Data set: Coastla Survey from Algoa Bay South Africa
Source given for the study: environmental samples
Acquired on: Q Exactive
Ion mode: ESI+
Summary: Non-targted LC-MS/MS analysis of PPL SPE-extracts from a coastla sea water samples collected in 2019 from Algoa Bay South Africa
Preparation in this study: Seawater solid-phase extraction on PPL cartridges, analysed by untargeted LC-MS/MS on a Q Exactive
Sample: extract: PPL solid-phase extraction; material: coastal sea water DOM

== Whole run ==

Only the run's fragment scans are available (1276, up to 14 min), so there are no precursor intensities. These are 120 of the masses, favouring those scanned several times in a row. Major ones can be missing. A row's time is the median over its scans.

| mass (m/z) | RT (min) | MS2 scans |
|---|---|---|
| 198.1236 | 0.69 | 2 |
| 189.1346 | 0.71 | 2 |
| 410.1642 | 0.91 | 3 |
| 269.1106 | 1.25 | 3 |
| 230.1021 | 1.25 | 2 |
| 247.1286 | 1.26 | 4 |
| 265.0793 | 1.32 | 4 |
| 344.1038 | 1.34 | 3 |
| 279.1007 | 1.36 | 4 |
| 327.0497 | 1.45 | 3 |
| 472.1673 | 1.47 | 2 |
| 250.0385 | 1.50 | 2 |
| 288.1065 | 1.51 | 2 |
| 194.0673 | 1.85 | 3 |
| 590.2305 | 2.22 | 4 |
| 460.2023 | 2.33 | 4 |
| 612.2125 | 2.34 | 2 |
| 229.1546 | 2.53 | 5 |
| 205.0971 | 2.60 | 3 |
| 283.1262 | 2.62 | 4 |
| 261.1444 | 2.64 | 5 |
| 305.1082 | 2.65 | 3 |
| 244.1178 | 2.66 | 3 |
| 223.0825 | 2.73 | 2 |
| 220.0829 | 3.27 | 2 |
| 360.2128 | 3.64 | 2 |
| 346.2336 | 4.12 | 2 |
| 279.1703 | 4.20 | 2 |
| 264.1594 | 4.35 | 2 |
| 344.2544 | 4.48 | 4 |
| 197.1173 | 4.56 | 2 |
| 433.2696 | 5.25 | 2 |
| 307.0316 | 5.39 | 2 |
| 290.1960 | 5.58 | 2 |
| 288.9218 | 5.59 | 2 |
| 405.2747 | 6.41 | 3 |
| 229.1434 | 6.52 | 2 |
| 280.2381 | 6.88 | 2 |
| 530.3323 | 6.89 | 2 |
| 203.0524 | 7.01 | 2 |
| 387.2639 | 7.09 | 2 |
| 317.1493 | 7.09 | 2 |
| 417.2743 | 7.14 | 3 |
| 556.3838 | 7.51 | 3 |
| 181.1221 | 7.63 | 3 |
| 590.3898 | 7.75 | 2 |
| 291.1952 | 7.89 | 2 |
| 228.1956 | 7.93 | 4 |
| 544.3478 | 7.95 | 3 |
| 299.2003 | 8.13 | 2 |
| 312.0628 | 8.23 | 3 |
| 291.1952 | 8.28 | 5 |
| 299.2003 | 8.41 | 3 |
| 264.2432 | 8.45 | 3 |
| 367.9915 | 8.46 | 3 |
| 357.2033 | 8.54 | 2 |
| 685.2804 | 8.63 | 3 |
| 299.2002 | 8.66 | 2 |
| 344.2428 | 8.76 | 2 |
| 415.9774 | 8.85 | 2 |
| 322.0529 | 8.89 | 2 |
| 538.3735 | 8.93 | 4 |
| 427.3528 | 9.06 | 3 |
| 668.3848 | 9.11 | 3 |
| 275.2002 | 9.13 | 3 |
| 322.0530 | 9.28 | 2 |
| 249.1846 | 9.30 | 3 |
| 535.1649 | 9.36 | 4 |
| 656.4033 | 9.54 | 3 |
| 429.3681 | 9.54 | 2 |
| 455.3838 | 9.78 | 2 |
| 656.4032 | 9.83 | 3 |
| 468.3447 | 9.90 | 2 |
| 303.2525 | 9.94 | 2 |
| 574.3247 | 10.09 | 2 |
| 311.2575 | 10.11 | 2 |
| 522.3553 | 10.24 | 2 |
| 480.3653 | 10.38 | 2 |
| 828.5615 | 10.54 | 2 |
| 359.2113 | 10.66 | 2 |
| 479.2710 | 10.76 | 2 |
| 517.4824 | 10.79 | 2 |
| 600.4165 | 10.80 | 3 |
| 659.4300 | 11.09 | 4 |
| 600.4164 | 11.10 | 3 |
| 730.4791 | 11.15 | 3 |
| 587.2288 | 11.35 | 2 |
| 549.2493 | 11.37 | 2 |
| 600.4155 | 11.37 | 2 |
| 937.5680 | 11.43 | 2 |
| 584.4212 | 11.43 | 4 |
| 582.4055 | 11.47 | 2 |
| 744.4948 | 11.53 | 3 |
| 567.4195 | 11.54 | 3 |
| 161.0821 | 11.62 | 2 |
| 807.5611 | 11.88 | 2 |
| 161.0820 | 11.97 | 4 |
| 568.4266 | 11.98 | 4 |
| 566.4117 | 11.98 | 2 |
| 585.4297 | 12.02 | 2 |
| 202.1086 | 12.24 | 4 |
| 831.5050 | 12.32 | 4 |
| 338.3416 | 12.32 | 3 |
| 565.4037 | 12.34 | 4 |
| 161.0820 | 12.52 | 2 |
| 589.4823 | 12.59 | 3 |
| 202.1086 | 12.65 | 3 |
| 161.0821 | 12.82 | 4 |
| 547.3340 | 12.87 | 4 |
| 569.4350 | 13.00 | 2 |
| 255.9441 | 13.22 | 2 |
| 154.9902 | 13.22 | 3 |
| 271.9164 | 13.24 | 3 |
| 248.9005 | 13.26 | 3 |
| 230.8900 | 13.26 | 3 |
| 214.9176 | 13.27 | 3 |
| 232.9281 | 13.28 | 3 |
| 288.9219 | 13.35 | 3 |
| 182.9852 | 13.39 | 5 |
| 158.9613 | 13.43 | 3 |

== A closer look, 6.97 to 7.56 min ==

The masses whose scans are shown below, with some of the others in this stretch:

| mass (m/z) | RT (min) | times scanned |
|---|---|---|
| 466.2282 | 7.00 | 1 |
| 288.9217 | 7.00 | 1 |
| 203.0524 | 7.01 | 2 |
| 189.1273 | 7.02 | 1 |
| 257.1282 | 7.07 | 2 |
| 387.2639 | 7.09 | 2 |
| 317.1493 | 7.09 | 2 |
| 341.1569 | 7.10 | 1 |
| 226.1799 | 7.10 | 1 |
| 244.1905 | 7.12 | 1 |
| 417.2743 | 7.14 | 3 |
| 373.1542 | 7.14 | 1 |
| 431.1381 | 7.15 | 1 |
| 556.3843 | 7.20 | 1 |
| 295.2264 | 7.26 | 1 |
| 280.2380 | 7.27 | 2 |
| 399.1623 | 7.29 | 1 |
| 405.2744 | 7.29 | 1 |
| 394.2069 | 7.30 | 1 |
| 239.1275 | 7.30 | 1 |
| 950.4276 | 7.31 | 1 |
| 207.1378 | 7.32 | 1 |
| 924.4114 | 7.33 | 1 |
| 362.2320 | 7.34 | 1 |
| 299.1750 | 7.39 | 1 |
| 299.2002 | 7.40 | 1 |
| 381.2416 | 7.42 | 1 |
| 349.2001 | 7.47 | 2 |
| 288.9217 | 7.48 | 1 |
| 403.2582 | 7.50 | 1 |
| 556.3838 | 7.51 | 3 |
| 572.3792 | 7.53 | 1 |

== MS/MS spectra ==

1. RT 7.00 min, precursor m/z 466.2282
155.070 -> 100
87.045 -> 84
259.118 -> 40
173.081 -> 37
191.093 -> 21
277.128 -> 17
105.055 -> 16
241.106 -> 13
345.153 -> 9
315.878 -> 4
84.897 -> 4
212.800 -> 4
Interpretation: [M+NH4]+ of C20H32O11, probably CC(O)CC(=O)OC(C)CC(=O)OC(C)CC(=O)OC(C)CC(=O)OC(C)CC(=O)O. Estimated probability 0.74.
Possible structures for C20H32O11 [M+NH4]+ (probability): CC(O)CC(=O)OC(C)CC(=O)OC(C)CC(=O)OC(C)CC(=O)OC(C)CC(=O)O 74% | none of these 26%
Peak assignments: 87.045: C4H7O2+ | 105.055: C4H9O3+ | 155.070: C8H11O3+ | 173.081: C8H13O4+ | 191.093: C8H15O5+ | 241.106: C12H17O5+ | 259.118: C12H19O6+ | 277.128: C12H21O7+ loss of C8H15NO4

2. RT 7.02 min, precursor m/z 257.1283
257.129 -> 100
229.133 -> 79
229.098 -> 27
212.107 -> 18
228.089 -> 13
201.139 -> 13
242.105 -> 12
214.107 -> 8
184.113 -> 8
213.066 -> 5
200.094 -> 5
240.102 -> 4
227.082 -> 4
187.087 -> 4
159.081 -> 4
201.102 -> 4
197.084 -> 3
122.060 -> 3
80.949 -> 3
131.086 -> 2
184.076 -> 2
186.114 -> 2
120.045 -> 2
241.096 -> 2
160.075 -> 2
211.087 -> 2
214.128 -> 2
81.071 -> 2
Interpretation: The ion is C15H17N2O2+. Possibly formed in the source. Estimated probability 1.00.
Peak assignments: 122.060: C7H8NO+ loss of C8H9NO | 159.081: C11H11O+ loss of C4H6N2O | 184.113: C13H14N+ loss of C2H3NO2 | 187.087: C11H11N2O+ loss of C4H6O | 201.102: C12H13N2O+ loss of C3H4O | 201.139: C13H17N2+ loss of C2O2 | 212.107: C14H14NO+ loss of CH3NO | 213.066: C12H9N2O2+ loss of C3H8 | 227.082: C13H11N2O2+ loss of C2H6 | 228.089: C13H12N2O2+• | 229.098: C13H13N2O2+ loss of C2H4 | 229.133: C14H17N2O+ loss of CO | 240.102: C15H14NO2+ loss of NH3 | 242.105: C14H14N2O2+• | 257.129: C15H17N2O2+ (precursor)

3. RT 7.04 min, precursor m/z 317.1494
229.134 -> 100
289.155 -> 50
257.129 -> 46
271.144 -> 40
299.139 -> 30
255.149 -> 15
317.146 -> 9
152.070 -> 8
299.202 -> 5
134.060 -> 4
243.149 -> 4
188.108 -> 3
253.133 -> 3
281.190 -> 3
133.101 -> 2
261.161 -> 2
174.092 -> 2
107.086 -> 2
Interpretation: Likely formula C17H20N2O4 ([M+H]+, ion C17H21N2O4+). Estimated probability 0.85.
Possible structures for C17H20N2O4 [M+H]+ (probability): CCC1=C(C)C(=O)NC1=Cc1[nH]c(C=O)c(CCC(=O)O)c1C (in silico) 11% | CCC1=C(C)C(=Cc2[nH]c(C=O)c(CCC(=O)O)c2C)NC1=O (in silico) 5% | none of these 84%
Peak assignments: 152.070: C8H10NO2+ loss of C9H11NO2 | 229.134: C14H17N2O+ loss of C3H4O3 | 255.149: C16H19N2O+ loss of CH2O3 | 257.129: C15H17N2O2+ loss of C2H4O2 | 271.144: C16H19N2O2+ loss of CH2O2 | 289.155: C16H21N2O3+ loss of CO | 299.139: C17H19N2O3+ loss of H2O

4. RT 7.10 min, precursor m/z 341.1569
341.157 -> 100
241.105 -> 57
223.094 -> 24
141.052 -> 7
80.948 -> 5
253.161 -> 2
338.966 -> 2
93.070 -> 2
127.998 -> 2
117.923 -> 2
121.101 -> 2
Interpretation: Likely formula C15H26O7 ([M+Na]+, ion C15H26NaO7+). Estimated probability 0.96.
Peak assignments: 141.052: C5H10NaO3+ | 223.094: C10H16NaO4+ loss of C5H10O3 | 241.105: C10H18NaO5+ loss of C5H8O2 | 341.157: C15H26NaO7+ (precursor)

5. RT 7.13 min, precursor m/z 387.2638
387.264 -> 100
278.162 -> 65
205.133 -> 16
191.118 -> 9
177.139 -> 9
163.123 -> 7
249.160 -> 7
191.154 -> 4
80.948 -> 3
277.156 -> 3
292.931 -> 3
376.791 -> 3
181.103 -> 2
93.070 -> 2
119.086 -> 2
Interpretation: Level 4: C23H34N2O3 | [M+H]+.
Peak assignments: 163.123: C10H15N2+ | 177.139: C11H17N2+ | 191.118: C11H15N2O+ loss of C12H20O2 | 191.154: C12H19N2+ loss of C11H16O3 | 205.133: C12H17N2O+ loss of C11H18O2 | 249.160: C14H21N2O2+ loss of C9H14O | 277.156: C15H21N2O3+ loss of C8H14 | 278.162: C15H22N2O3+• | 387.264: C23H35N2O3+ (precursor)

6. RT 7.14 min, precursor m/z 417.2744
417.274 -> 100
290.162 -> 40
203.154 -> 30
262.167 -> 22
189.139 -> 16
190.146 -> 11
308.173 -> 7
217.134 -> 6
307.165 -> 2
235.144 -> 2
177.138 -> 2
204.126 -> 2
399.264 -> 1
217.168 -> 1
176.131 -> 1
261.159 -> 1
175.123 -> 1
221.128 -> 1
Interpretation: Best formula C24H36N2O4 as [M+H]+; not identified further.
Peak assignments: 177.138: C11H17N2+ | 189.139: C12H17N2+ | 190.146: C12H18N2+• | 203.154: C13H19N2+ | 217.134: C13H17N2O+ | 235.144: C13H19N2O2+ loss of C11H18O2 | 262.167: C15H22N2O2+• | 290.162: C16H22N2O3+• | 307.165: C16H23N2O4+ loss of C8H14 | 308.173: C16H24N2O4+• | 417.274: C24H37N2O4+ (precursor)

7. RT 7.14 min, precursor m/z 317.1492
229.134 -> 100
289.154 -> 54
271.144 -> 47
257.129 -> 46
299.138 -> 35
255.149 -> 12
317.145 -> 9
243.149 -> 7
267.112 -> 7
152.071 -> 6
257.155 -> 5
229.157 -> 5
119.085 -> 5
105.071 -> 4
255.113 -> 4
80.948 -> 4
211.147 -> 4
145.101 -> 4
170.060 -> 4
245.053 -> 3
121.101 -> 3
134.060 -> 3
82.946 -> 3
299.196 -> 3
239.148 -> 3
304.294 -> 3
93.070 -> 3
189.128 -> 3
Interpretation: Likely formula C17H20N2O4 ([M+H]+, ion C17H21N2O4+). Estimated probability 0.84.
Possible structures for C17H20N2O4 [M+H]+ (probability): CCC1=C(C)C(=O)NC1=Cc1[nH]c(C=O)c(CCC(=O)O)c1C (in silico) 11% | CCC1=C(C)C(=Cc2[nH]c(C=O)c(CCC(=O)O)c2C)NC1=O (in silico) 5% | none of these 84%
Peak assignments: 105.071: C8H9+ | 119.085: C9H11+ loss of C8H10N2O4 | 152.071: C8H10NO2+ loss of C9H11NO2 | 229.134: C14H17N2O+ loss of C3H4O3 | 243.149: C15H19N2O+ loss of C2H2O3 | 255.113: C15H15N2O2+ loss of C2H6O2 | 255.149: C16H19N2O+ loss of CH2O3 | 257.129: C15H17N2O2+ loss of C2H4O2 | 267.112: C16H15N2O2+ | 271.144: C16H19N2O2+ loss of CH2O2 | 289.154: C16H21N2O3+ loss of CO

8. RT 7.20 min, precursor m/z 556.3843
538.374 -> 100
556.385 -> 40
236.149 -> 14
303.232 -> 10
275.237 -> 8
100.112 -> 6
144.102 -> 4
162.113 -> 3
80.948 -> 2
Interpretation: Tentative composition C30H54NO8+. Estimated probability 0.69.
Peak assignments: 100.112: C6H14N+ | 144.102: C7H14NO2+ | 236.149: C10H22NO5+ | 275.237: C19H31O+ | 303.232: C20H31O2+ | 538.374: C30H52NO7+ loss of H2O | 556.385: C30H54NO8+ (precursor)

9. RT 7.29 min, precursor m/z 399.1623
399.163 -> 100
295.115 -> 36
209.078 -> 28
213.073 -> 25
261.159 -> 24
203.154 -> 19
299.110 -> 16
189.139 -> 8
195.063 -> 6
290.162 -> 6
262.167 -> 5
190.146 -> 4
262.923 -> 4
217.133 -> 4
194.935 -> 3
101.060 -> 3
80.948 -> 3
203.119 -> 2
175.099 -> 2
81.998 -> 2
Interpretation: Likely formula C17H28O9 ([M+Na]+, ion C17H28NaO9+). This ion alone may not settle the call. Estimated probability 0.93.
Peak assignments: 101.060: C5H9O2+ | 195.063: C8H12NaO4+ | 209.078: C9H14NaO4+ loss of C8H14O5 | 213.073: C8H14NaO5+ loss of C9H14O4 | 295.115: C13H20NaO6+ loss of C4H8O3 | 299.110: C12H20NaO7+ loss of C5H8O2 | 399.163: C17H28NaO9+ (precursor)

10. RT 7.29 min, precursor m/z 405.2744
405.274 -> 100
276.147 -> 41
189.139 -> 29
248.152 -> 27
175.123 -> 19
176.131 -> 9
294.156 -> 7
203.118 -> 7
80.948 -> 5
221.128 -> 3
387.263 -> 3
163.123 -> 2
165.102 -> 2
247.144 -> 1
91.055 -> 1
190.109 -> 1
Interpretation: The ion is C23H37N2O4+. Estimated probability 0.92.
Peak assignments: 163.123: C10H15N2+ | 175.123: C11H15N2+ | 176.131: C11H16N2+• | 189.139: C12H17N2+ | 203.118: C12H15N2O+ | 221.128: C12H17N2O2+ loss of C11H20O2 | 248.152: C14H20N2O2+• | 276.147: C15H20N2O3+• | 405.274: C23H37N2O4+ (precursor)

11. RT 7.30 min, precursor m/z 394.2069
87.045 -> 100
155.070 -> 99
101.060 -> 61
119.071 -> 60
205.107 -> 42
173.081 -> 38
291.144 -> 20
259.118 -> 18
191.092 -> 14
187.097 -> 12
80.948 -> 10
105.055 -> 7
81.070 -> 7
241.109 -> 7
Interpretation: Elutes with scan 9, and the two masses fit one molecule, C17H28O9, as [M+Na]+ there and [M+NH4]+ here. So this ion is probably C17H32NO9+.
Peak assignments: 81.070: C6H9+ | 87.045: C4H7O2+ | 101.060: C5H9O2+ | 105.055: C4H9O3+ | 119.071: C5H11O3+ | 155.070: C8H11O3+ | 173.081: C8H13O4+ | 187.097: C9H15O4+ | 191.092: C8H15O5+ | 205.107: C9H17O5+ loss of C8H15NO4 | 259.118: C12H19O6+ loss of C5H13NO3 | 291.144: C13H23O7+ loss of C4H9NO2

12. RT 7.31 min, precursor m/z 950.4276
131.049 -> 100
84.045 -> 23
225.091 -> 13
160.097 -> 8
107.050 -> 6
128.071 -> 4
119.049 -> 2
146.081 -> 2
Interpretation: Low-mass fragments fit 160.097 C7H14NO3+, 107.050 C7H7O+, 84.045 C4H6NO+. Often a marker: 84.045 (glutamate or glutamine fragment); isomers are possible. No formula scored well. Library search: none.

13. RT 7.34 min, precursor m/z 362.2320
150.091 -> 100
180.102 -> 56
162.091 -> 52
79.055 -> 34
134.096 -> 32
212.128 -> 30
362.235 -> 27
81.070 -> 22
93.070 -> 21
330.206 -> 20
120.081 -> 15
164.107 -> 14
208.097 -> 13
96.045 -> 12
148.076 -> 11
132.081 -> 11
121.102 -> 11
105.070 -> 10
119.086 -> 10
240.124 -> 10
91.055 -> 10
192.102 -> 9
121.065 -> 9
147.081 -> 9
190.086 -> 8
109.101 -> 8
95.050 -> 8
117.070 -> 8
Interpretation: The ion is C21H32NO4+. Estimated probability 0.97.
Peak assignments: 79.055: C6H7+ | 81.070: C6H9+ | 91.055: C7H7+ | 93.070: C7H9+ | 95.050: C6H7O+ | 96.045: C5H6NO+ | 105.070: C8H9+ | 109.101: C8H13+ | 117.070: C9H9+ | 119.086: C9H11+ | 120.081: C8H10N+ | 121.065: C8H9O+ | 121.102: C9H13+ | 132.081: C9H10N+ | 134.096: C9H12N+ | 147.081: C10H11O+ | 148.076: C9H10NO+ | 150.091: C9H12NO+ | 162.091: C10H12NO+ | 164.107: C10H14NO+ loss of C11H18O3 | 180.102: C10H14NO2+ loss of C11H18O2 | 190.086: C11H12NO2+ loss of C10H20O2 | 192.102: C11H14NO2+ loss of C10H18O2 | 208.097: C11H14NO3+ loss of C10H18O | 212.128: C11H18NO3+ loss of C10H14O | 240.124: C12H18NO4+ loss of C9H14 | 330.206: C20H28NO3+ loss of CH4O | 362.235: C21H32NO4+ (precursor)

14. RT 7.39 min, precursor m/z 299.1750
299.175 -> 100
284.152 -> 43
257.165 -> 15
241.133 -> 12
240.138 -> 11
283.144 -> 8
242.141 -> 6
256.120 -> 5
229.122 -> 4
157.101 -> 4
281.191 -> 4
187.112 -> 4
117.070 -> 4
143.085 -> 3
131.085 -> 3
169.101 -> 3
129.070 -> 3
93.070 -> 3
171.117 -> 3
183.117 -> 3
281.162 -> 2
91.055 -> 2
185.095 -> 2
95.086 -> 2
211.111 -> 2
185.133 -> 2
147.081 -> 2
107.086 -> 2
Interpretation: Tentative composition C18H23N2O2+. Estimated probability 0.89.
Peak assignments: 91.055: C7H7+ | 93.070: C7H9+ | 95.086: C7H11+ | 107.086: C8H11+ loss of C10H12N2O2 | 117.070: C9H9+ loss of C9H14N2O2 | 129.070: C10H9+ loss of C8H14N2O2 | 131.085: C10H11+ loss of C8H12N2O2 | 143.085: C11H11+ loss of C7H12N2O2 | 147.081: C10H11O+ loss of C8H12N2O | 157.101: C12H13+ loss of C6H10N2O2 | 169.101: C13H13+ loss of C5H10N2O2 | 171.117: C13H15+ loss of C5H8N2O2 | 183.117: C14H15+ loss of C4H8N2O2 | 185.095: C13H13O+ loss of C5H10N2O | 185.133: C14H17+ loss of C4H6N2O2 | 187.112: C13H15O+ loss of C5H8N2O | 211.111: C15H15O+ loss of C3H8N2O | 229.122: C15H17O2+ loss of C3H6N2 | 240.138: C16H18NO+ loss of C2H5NO | 241.133: C15H17N2O+ loss of C3H6O | 257.165: C16H21N2O+ loss of C2H2O | 283.144: C17H19N2O2+ loss of CH4 | 284.152: C17H20N2O2+• | 299.175: C18H23N2O2+ (precursor)

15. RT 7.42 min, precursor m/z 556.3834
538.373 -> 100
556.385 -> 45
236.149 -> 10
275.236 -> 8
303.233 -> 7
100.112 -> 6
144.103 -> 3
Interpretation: Tentative composition C30H54NO8+. Estimated probability 0.69.
Peak assignments: 100.112: C6H14N+ | 236.149: C10H22NO5+ | 303.233: C20H31O2+ | 538.373: C30H52NO7+ loss of H2O | 556.385: C30H54NO8+ (precursor)

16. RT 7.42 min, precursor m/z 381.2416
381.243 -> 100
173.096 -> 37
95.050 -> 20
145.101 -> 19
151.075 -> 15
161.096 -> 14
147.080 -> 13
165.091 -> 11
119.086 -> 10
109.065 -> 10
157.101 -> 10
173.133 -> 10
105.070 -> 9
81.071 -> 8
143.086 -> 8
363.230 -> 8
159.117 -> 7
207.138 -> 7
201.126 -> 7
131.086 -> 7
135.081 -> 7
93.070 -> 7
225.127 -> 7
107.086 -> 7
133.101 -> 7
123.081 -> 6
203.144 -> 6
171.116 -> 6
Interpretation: The ion is C25H33O3+. Estimated probability 0.96.
Peak assignments: 81.071: C6H9+ | 93.070: C7H9+ | 95.050: C6H7O+ | 105.070: C8H9+ | 107.086: C8H11+ | 109.065: C7H9O+ | 119.086: C9H11+ | 123.081: C8H11O+ | 131.086: C10H11+ | 133.101: C10H13+ | 135.081: C9H11O+ | 143.086: C11H11+ | 145.101: C11H13+ | 147.080: C10H11O+ | 151.075: C9H11O2+ | 157.101: C12H13+ | 159.117: C12H15+ | 161.096: C11H13O+ | 165.091: C10H13O2+ | 171.116: C13H15+ | 173.096: C12H13O+ | 173.133: C13H17+ | 203.144: C14H19O+ loss of C11H14O2 | 207.138: C13H19O2+ loss of C12H14O | 225.127: C16H17O+ loss of C9H16O2 | 381.243: C25H33O3+ (precursor)

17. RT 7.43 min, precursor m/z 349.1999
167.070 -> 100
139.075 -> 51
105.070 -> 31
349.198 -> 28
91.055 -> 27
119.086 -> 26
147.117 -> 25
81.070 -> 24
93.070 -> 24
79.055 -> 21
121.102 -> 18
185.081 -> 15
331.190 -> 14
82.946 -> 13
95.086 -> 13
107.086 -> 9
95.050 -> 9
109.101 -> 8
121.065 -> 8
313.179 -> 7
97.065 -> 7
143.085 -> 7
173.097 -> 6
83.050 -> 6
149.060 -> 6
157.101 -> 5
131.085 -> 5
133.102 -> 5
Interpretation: The ion is C20H29O5+. Estimated probability 1.00.
Peak assignments: 79.055: C6H7+ | 81.070: C6H9+ | 83.050: C5H7O+ | 91.055: C7H7+ | 93.070: C7H9+ | 95.050: C6H7O+ | 95.086: C7H11+ | 97.065: C6H9O+ | 105.070: C8H9+ | 107.086: C8H11+ | 109.101: C8H13+ | 119.086: C9H11+ | 121.065: C8H9O+ | 121.102: C9H13+ | 131.085: C10H11+ | 133.102: C10H13+ | 139.075: C8H11O2+ | 143.085: C11H11+ | 147.117: C11H15+ | 149.060: C9H9O2+ | 157.101: C12H13+ loss of C8H16O5 | 167.070: C9H11O3+ loss of C11H18O2 | 173.097: C12H13O+ loss of C8H16O4 | 185.081: C9H13O4+ loss of C11H16O | 331.190: C20H27O4+ loss of H2O | 349.198: C20H29O5+ (precursor)

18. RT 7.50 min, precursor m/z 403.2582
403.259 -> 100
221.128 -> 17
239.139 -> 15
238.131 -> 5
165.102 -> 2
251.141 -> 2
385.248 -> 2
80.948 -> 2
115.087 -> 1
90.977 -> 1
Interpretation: Formula candidates: C23H35N2O4+ 0.89. If right, neutral C23H34N2O4, [M+H]+. If C23H35N2O4+: assigned ions: 385.248 C23H33N2O3+, 239.139 C12H19N2O3+, 221.128 C12H17N2O2+, 165.102 C9H13N2O+, 115.087 C5H11N2O+. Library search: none.

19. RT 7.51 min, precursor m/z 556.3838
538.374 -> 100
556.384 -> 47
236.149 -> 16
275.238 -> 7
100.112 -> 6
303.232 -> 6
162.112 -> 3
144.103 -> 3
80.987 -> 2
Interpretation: Tentative composition C30H54NO8+. Estimated probability 0.69.
Peak assignments: 100.112: C6H14N+ | 236.149: C10H22NO5+ | 275.238: C19H31O+ | 303.232: C20H31O2+ | 538.374: C30H52NO7+ loss of H2O | 556.384: C30H54NO8+ (precursor)

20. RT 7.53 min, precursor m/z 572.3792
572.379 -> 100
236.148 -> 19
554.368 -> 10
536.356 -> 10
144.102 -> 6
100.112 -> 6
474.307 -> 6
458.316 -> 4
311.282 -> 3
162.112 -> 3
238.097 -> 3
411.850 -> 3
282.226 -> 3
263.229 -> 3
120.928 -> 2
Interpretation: Tentative composition C30H54NO9+.

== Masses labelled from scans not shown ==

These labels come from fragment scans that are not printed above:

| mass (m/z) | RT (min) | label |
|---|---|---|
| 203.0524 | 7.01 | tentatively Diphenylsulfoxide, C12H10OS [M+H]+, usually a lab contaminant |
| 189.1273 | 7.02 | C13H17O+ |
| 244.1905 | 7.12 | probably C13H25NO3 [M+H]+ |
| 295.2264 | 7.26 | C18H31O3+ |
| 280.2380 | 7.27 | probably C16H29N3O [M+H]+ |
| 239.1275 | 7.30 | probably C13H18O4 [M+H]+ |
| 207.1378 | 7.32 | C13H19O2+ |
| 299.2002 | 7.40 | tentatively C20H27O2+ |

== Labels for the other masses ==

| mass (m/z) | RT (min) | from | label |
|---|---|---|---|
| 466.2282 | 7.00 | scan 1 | likely CC(O)CC(=O)OC(C)CC(=O)OC(C)CC(=O)OC(C)CC(=O)OC(C)CC(=O)O, C20H32O11 [M+NH4]+ |
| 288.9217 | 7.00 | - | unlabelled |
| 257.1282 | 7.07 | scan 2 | C15H17N2O2+ |
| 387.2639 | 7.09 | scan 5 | probably C23H34N2O3 [M+H]+ |
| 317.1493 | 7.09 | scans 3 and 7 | probably C17H20N2O4 [M+H]+ |
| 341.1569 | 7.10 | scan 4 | probably C15H26O7 [M+Na]+ |
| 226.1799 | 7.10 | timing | probably [M+H-H2O]+ of the molecule that gives 244.1905 (C13H25NO3) |
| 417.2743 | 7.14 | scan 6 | probably C24H36N2O4 [M+H]+ |
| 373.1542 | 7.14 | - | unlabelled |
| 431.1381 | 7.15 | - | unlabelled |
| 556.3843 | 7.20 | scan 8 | tentatively C30H54NO8+ |
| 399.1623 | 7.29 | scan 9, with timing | probably [M+Na]+ of the molecule that gives 394.2069 (C17H28O9) |
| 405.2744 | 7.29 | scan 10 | C23H37N2O4+ |
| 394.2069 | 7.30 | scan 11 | probably C17H28O9 [M+NH4]+ |
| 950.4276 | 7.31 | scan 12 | unlabelled |
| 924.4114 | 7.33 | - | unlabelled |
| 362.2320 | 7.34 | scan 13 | C21H32NO4+ |
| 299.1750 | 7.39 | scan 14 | tentatively C18H23N2O2+ |
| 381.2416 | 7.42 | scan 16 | C25H33O3+ |
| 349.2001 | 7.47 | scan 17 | C20H29O5+ |
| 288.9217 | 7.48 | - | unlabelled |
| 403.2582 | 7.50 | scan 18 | unlabelled |
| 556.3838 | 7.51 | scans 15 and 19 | tentatively C30H54NO8+ |
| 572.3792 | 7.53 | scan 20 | tentatively C30H54NO9+ |

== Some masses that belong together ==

- At 7.12 min, 2 masses probably come from one molecule, C13H25NO3: 244.1905 [M+H]+ and 226.1799 [M+H-H2O]+.
- At 7.30 min, 2 masses probably come from one molecule, C17H28O9: 394.2069 [M+NH4]+ and 399.1623 [M+Na]+.